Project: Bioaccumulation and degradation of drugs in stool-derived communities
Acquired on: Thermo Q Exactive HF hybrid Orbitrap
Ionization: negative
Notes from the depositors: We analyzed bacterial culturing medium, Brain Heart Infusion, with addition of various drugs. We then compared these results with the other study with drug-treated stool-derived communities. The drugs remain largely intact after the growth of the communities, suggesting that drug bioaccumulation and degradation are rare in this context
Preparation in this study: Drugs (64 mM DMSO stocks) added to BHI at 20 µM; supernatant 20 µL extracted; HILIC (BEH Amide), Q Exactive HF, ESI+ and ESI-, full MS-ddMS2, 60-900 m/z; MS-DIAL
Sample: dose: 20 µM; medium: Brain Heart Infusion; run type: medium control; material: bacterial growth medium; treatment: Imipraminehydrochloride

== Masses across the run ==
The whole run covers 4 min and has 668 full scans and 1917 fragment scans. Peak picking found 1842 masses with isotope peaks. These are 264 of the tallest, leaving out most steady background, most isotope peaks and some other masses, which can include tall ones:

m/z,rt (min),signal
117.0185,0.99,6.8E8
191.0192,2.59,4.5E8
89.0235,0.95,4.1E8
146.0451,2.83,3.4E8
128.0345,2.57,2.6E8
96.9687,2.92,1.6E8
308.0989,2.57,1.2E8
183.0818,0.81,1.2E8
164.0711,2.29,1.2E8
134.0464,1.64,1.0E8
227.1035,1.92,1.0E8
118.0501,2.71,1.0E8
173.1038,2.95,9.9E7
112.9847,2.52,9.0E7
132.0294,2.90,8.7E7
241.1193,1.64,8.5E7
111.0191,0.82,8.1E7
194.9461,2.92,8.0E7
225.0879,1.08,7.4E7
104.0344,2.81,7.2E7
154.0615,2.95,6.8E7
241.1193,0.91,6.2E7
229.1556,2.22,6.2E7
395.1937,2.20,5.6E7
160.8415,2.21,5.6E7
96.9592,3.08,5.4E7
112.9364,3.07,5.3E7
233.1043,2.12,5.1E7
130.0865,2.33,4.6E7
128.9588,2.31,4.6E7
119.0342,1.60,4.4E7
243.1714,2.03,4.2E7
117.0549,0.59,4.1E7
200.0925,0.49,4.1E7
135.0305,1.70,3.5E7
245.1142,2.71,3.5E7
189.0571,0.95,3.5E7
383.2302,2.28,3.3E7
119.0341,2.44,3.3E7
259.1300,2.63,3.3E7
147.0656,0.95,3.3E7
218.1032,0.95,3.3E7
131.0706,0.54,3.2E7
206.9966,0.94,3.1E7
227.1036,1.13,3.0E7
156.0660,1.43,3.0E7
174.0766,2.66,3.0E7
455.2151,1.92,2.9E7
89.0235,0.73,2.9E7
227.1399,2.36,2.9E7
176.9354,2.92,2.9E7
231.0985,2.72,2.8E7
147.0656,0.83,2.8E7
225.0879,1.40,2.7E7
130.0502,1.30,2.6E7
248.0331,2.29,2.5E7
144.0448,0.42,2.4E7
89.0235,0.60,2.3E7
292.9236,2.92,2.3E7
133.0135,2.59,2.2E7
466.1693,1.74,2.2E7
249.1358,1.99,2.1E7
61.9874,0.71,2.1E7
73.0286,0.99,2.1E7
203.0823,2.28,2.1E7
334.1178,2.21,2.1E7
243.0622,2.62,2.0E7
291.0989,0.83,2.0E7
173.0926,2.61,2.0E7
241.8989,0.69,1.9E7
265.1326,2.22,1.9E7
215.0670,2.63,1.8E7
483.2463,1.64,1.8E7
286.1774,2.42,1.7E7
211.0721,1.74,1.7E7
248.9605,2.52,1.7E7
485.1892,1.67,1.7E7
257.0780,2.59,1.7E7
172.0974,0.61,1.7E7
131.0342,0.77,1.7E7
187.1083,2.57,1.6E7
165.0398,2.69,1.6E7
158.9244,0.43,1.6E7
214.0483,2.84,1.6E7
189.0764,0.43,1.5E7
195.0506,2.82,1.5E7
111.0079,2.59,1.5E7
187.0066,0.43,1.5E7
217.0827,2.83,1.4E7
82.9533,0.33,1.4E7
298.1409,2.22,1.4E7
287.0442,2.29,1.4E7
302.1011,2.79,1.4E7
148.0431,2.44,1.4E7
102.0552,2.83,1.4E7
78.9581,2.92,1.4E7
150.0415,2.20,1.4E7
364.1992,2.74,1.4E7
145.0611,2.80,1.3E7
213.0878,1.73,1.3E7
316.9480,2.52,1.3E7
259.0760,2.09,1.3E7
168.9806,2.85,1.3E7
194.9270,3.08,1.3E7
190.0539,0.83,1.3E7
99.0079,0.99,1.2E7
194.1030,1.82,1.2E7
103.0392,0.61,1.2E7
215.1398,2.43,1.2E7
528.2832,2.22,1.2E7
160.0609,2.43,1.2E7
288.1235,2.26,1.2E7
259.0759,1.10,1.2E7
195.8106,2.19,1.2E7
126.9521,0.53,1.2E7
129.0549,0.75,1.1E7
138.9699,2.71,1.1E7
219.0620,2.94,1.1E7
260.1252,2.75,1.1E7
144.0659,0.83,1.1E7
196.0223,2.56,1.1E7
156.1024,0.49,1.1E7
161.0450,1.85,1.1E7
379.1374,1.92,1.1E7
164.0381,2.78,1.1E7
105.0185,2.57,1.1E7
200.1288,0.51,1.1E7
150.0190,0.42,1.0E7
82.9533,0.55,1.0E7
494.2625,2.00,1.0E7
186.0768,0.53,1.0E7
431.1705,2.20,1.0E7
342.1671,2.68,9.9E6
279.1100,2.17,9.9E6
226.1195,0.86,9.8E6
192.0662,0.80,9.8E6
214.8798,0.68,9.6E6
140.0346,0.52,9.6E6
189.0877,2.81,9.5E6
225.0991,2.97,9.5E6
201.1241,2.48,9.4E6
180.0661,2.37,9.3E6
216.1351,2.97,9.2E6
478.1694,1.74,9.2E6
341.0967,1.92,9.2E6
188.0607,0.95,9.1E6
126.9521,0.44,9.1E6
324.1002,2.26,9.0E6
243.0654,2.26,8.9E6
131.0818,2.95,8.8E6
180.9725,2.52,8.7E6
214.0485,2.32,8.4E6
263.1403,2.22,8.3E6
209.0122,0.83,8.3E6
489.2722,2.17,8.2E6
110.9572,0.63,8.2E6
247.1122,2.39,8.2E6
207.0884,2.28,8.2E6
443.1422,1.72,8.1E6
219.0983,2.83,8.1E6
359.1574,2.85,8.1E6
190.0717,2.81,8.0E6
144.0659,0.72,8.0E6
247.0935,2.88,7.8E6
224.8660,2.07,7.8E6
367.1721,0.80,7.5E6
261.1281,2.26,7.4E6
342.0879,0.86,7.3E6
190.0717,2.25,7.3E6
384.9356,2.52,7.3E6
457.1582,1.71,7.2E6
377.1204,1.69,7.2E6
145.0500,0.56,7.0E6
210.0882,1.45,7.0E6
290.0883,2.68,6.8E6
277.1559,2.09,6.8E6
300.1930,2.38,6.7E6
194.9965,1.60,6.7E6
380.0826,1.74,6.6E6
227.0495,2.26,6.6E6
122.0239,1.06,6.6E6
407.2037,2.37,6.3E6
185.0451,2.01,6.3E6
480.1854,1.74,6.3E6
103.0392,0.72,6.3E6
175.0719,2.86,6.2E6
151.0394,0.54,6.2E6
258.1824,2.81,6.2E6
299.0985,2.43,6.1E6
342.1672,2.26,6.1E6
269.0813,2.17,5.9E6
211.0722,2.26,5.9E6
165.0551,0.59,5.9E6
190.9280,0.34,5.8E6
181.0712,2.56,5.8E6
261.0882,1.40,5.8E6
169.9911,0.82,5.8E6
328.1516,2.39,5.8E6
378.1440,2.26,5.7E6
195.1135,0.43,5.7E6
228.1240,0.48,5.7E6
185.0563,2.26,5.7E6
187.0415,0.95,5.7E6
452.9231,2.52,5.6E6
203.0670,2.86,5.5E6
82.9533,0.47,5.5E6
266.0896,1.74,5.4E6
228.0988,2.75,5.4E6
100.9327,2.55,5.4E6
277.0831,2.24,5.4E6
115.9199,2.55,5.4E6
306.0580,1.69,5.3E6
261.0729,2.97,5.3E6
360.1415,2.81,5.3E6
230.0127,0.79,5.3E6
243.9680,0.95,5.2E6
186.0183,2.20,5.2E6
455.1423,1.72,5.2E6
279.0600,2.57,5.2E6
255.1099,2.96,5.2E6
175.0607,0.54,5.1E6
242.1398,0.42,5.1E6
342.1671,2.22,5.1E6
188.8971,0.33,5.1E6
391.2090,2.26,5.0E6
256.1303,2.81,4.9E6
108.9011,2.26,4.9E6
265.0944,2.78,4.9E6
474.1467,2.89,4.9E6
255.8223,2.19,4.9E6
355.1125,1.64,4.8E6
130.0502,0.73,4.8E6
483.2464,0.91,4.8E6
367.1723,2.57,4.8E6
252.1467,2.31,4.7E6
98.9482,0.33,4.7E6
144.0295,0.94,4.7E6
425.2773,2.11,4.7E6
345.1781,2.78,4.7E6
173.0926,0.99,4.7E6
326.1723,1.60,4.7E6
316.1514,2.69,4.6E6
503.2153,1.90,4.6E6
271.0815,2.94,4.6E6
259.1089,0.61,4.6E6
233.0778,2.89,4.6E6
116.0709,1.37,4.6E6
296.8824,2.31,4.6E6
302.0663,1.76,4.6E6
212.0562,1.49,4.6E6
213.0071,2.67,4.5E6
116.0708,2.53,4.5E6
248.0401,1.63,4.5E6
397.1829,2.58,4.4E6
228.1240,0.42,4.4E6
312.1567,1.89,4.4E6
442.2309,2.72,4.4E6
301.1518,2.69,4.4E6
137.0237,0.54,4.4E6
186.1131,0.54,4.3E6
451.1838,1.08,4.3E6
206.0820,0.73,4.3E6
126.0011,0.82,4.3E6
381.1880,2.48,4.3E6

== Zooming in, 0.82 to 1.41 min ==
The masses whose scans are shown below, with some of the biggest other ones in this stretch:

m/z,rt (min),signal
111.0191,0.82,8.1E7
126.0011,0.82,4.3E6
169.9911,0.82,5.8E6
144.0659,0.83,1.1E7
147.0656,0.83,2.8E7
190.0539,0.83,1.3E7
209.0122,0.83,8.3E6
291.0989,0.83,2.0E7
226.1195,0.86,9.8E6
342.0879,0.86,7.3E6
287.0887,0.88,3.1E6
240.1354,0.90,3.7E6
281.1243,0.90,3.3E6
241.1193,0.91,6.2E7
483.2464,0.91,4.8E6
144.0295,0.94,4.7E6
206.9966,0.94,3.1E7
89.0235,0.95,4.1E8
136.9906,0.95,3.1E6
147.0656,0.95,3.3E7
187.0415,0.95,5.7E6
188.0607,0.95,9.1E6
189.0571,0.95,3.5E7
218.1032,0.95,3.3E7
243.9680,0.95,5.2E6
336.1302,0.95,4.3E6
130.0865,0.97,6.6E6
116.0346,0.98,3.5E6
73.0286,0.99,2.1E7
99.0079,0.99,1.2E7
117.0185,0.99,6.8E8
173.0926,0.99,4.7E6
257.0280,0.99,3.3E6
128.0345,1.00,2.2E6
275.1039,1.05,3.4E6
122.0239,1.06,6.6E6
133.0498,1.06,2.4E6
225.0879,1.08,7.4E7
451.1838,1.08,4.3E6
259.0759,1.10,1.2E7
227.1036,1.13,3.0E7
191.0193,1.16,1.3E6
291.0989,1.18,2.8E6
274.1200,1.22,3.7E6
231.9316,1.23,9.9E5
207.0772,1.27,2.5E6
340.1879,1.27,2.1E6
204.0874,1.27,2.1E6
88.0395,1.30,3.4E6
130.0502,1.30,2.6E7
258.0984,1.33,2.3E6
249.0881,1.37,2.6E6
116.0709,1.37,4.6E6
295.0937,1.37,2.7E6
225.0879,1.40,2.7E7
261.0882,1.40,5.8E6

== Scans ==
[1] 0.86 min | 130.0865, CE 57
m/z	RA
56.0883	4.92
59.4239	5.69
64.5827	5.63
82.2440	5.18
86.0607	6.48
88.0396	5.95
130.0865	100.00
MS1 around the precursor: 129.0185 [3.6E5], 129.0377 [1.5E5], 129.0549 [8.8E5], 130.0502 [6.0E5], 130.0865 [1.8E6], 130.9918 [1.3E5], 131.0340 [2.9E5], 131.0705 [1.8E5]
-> Likely formula C6H13NO2 ([M-H]-, ion C6H12NO2-).

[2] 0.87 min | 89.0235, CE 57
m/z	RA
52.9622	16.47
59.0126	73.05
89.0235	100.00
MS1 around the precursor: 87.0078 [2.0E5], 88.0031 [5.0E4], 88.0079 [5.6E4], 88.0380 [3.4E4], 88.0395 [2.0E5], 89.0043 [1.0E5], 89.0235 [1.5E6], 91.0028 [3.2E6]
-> Likely formula C3H6O3 ([M-H]-, ion C3H5O3-). A better scan would help confirm this. Estimated probability 0.74.
Fragment ions:
- 59.0126 C2H3O2- (CH2O lost)
- 89.0235 C3H5O3- (precursor)
Chance of each structure for C3H6O3 [M-H]-:
- 5% 3-hydroxypropionic acid, O=C(O)CCO
- 3% Methoxyacetic acid, COCC(=O)O
- 3% 3-(hydroxymethyl)oxiran-2-ol, OCC1OC1O
- 89% other

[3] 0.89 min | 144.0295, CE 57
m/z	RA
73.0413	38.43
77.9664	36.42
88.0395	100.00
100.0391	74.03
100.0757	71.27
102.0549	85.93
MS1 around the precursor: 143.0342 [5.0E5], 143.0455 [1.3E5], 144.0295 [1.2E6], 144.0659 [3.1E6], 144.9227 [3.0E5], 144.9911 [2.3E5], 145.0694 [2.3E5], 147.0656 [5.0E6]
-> Tentative composition C5H6NO4-. The spectrum may be mixed.

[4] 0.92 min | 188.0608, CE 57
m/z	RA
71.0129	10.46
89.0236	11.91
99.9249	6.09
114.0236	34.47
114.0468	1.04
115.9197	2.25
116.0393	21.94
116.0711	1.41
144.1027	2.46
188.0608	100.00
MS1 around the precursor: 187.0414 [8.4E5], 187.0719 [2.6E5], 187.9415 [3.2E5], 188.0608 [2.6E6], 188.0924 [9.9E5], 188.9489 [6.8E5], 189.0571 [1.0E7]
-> No annotation.

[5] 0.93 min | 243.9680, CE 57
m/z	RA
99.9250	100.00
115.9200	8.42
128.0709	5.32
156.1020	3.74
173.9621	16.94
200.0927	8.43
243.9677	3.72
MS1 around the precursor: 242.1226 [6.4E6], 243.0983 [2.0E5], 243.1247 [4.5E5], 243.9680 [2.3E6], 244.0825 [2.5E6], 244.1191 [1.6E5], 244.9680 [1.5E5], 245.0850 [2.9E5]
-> Reads as inorganic or metal-containing ion. Estimated probability 0.80. The spectrum may be mixed.

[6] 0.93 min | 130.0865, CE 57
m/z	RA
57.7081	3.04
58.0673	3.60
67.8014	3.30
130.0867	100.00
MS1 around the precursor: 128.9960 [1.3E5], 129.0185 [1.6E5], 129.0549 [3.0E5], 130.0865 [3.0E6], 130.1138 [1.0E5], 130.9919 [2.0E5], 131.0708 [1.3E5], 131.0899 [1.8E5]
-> The ion is C6H12NO2-. A better scan would help confirm this.

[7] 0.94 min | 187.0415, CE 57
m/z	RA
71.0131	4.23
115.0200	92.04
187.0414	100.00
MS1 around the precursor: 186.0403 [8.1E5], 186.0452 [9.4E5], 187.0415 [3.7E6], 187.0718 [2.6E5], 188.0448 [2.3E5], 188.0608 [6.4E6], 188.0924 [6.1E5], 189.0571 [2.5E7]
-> Ranked ion formulas (unconfirmed): C8H11O3S-, score 0.34.

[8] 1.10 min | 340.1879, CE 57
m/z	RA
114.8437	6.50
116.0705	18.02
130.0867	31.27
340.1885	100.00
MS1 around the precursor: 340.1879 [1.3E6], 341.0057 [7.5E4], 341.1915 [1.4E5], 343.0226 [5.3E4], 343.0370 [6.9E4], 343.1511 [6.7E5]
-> Likely formula C16H27N3O5 ([M-H]-, ion C16H26N3O5-). A better scan would help confirm this. Estimated probability 0.91.
Fragment ions:
- 116.0705 C5H10NO2-
- 130.0867 C6H12NO2-
- 340.1885 C16H26N3O5- (precursor)

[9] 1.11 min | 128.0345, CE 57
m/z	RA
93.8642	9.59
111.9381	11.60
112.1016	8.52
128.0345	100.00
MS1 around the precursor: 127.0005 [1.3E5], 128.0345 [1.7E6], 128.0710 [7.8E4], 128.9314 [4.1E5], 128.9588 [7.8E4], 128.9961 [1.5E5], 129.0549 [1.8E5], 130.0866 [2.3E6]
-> Tentative composition C5H6NO3-.

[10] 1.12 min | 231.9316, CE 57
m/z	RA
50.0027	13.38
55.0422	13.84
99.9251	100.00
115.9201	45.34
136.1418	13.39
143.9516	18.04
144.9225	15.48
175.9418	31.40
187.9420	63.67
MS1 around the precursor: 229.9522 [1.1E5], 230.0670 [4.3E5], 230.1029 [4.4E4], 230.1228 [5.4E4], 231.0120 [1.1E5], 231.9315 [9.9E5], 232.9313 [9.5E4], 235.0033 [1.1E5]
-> Reads as inorganic or metal-containing ion. Estimated probability 0.80.

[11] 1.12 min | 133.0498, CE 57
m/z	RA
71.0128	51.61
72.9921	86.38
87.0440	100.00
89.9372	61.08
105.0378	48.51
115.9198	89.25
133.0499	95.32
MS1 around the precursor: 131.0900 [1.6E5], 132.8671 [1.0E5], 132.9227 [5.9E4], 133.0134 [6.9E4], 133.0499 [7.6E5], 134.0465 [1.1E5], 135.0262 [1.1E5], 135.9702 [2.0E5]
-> Tentative composition C5H9O4-. Estimated probability 0.88.
Fragment ions:
- 71.0128 C3H3O2- (C2H6O2 lost)
- 72.9921 C2HO3- (C3H8O lost)
- 87.0440 C4H7O2- (CH2O2 lost)
- 133.0499 C5H9O4- (precursor)

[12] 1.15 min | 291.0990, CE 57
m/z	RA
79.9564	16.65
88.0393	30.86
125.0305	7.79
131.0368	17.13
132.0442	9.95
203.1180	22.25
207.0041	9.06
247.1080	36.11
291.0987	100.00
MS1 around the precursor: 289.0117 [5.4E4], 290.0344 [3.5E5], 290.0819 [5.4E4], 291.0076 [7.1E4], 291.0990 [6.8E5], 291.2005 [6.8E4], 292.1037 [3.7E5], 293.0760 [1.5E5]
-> Losses from the precursor: CO2 to 247.1080.

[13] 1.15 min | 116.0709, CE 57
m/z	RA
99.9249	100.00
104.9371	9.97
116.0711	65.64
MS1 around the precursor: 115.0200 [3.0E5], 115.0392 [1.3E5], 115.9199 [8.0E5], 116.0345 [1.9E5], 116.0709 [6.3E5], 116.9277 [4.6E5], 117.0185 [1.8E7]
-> The ion is C5H10NO2-. A better scan would help confirm this. The spectrum may be mixed.

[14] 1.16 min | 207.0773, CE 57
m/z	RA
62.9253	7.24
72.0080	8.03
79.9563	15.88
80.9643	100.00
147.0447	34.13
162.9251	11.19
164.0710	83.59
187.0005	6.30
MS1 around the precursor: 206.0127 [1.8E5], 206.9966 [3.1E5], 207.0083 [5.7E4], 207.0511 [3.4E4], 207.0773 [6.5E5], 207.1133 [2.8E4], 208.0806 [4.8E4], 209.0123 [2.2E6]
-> The ion is C10H11N2O3-.

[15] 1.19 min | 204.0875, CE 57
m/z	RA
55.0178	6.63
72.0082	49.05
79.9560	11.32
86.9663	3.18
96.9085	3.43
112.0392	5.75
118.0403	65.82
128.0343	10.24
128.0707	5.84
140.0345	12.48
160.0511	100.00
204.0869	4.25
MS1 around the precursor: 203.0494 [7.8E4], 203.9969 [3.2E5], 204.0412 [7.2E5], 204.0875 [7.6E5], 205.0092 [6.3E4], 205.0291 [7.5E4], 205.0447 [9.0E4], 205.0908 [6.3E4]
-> The ion is C8H14NO5-. Much of the strong signal is not assigned to this ion. The spectrum may be mixed.

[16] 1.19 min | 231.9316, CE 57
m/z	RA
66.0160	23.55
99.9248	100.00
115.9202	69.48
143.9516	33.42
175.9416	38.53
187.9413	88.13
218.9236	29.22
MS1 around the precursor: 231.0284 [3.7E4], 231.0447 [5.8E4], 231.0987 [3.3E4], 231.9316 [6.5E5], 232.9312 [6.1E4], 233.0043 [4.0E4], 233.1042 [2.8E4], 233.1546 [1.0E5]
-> Reads as inorganic or metal-containing ion. Estimated probability 0.80.

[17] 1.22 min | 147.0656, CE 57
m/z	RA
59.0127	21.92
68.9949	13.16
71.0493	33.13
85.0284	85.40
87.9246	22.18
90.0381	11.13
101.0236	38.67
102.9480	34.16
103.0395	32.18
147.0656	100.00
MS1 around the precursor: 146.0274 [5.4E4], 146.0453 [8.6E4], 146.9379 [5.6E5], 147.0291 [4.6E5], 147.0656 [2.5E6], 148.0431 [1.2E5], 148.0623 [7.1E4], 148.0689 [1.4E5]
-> Tentative composition C6H11O4-. Estimated probability 0.88.
Fragment ions:
- 59.0127 C2H3O2- (C4H8O2 lost)
- 71.0493 C4H7O- (C2H4O3 lost)
- 85.0284 C4H5O2- (C2H6O2 lost)
- 101.0236 C4H5O3- (C2H6O lost)
- 103.0395 C4H7O3- (C2H4O lost)
- 147.0656 C6H11O4- (precursor)

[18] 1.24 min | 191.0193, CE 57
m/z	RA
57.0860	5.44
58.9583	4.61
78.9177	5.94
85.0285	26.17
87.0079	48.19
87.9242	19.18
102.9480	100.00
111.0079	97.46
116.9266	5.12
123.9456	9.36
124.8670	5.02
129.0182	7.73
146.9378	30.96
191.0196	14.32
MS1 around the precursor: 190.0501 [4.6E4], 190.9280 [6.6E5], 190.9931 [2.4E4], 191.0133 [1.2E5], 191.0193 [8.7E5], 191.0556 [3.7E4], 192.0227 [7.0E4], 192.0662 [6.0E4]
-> Likely Citric acid, O=C(O)CC(O)(CC(=O)O)C(=O)O (C6H8O7, [M-H]-). Estimated probability 0.87.
Fragment ions:
- 85.0285 C4H5O2- (C2H2O5 lost)
- 87.0079 C3H3O3- (C3H4O4 lost)
- 111.0079 C5H3O3- (CH4O4 lost)
- 129.0182 C5H5O4- (CH2O3 lost)
- 191.0196 C6H7O7- (precursor)
Chance of each structure for C6H8O7 [M-H]-:
- 87% Citric acid, O=C(O)CC(O)(CC(=O)O)C(=O)O
- 13% other

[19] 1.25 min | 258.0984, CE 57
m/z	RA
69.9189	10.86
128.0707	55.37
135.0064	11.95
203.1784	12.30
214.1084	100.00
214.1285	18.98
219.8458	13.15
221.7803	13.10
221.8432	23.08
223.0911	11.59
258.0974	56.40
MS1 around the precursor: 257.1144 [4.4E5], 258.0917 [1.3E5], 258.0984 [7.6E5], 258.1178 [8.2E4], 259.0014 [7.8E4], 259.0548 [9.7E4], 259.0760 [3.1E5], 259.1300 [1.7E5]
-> Tentative composition C11H16NO6-. A better scan would help confirm this. Estimated probability 0.70.
Fragment ions:
- 128.0707 C6H10NO2- (C5H6O4 lost)
- 214.1084 C10H16NO4- (CO2 lost)
- 258.0974 C11H16NO6- (precursor)

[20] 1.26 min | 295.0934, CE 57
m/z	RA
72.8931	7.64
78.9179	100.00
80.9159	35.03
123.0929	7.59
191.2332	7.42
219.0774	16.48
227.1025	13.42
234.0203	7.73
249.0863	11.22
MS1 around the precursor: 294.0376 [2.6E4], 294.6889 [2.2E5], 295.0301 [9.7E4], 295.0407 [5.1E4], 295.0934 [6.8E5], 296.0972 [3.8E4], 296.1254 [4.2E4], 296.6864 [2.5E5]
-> Tentative composition C13H15N2O6-. Much of the strong signal is not assigned to this ion.

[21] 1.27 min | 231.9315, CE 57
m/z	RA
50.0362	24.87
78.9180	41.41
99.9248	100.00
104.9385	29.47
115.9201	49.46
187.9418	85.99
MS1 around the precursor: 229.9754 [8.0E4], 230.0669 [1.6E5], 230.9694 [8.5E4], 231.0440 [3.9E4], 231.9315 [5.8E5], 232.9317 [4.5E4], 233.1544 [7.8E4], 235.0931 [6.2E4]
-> Reads as inorganic or metal-containing ion. Estimated probability 0.65.

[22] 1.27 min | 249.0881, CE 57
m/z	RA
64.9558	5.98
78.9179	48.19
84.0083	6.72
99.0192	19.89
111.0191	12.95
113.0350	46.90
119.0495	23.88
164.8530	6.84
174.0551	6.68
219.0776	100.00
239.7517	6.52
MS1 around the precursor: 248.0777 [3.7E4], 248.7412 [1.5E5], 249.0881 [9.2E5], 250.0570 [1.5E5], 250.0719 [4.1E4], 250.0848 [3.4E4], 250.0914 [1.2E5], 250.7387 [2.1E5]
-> [M-H]- of C12H14N2O4; probably Cyclo-(D-seryl-tyrosyl), O=C1NC(Cc2ccc(O)cc2)C(=O)NC1CO or a near isomer. Estimated probability 0.75. Likely class: Carboxylic acids and derivatives.
Fragment ions:
- 84.0083 C3H2NO2- (C9H11NO2 lost)
- 99.0192 C3H3N2O2- (C9H10O2 lost)
- 111.0191 C4H3N2O2- (C8H10O2 lost)
- 113.0350 C4H5N2O2- (C8H8O2 lost)
- 119.0495 C8H7O- (C4H6N2O3 lost)
- 174.0551 C10H8NO2- (C2H5NO2 lost)
- 219.0776 C11H11N2O3- (CH2O lost)

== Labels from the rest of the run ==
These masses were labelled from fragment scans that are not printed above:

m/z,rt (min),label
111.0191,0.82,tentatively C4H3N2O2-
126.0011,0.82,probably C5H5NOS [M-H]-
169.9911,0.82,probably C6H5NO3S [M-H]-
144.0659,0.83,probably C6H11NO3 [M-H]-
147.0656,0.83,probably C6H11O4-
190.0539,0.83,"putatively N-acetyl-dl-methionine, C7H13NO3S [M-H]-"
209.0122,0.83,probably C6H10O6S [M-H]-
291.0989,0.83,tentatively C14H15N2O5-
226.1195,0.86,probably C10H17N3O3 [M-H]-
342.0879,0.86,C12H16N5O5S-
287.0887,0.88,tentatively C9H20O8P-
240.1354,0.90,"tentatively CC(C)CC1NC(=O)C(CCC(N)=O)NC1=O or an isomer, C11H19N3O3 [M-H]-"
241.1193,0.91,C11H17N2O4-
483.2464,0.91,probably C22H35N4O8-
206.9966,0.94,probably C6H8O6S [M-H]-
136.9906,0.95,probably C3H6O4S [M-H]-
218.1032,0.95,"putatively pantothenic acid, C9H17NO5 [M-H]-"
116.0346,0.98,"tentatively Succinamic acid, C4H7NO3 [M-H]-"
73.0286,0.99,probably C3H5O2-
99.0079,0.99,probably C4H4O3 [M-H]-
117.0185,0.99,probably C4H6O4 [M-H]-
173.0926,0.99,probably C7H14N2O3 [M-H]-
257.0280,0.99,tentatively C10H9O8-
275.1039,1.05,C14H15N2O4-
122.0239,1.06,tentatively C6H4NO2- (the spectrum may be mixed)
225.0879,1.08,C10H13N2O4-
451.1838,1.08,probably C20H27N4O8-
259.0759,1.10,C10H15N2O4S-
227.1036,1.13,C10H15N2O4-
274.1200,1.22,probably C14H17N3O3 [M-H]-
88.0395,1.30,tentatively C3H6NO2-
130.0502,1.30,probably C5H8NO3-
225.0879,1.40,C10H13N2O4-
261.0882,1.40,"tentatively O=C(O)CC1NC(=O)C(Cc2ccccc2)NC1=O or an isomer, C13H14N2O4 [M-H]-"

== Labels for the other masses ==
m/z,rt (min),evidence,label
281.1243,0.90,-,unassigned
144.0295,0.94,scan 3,tentatively C5H6NO4- (the spectrum may be mixed)
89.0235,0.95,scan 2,probably C3H6O3 [M-H]-
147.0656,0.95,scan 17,tentatively C6H11O4-
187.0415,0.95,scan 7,unassigned
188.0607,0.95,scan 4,unassigned
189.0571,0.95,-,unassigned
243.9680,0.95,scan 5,probably an inorganic or metal-containing ion
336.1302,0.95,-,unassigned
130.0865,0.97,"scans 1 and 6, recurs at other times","probably C6H13NO2 [M-H]- (perhaps background, or a peak's tail)"
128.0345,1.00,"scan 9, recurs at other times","tentatively C5H6NO3- (perhaps background, or a peak's tail)"
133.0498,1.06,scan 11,tentatively C5H9O4-
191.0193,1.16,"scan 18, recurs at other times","likely Citric acid, C6H8O7 [M-H]- (perhaps background, or a peak's tail)"
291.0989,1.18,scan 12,unassigned
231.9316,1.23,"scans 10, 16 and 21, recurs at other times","probably an inorganic or metal-containing ion (perhaps background, or a peak's tail)"
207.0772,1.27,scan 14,probably C10H11N2O3-
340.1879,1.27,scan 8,probably C16H27N3O5 [M-H]-
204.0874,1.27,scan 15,probably C8H14NO5- (the spectrum may be mixed)
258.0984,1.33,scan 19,tentatively C11H16NO6-
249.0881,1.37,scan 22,"likely Cyclo-(D-seryl-tyrosyl) or an isomer, C12H14N2O4 [M-H]-"
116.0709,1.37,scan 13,probably C5H10NO2- (the spectrum may be mixed)
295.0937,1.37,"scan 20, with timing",probably [M+HCOO]- of the molecule that gives 249.0881 (likely Cyclo-(D-seryl-tyrosyl) or an isomer)

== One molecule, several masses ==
- At 1.37 min, 2 masses probably come from one molecule, likely Cyclo-(D-seryl-tyrosyl) or an isomer (C12H14N2O4): 249.0881 [M-H]- and 295.0937 [M+HCOO]-.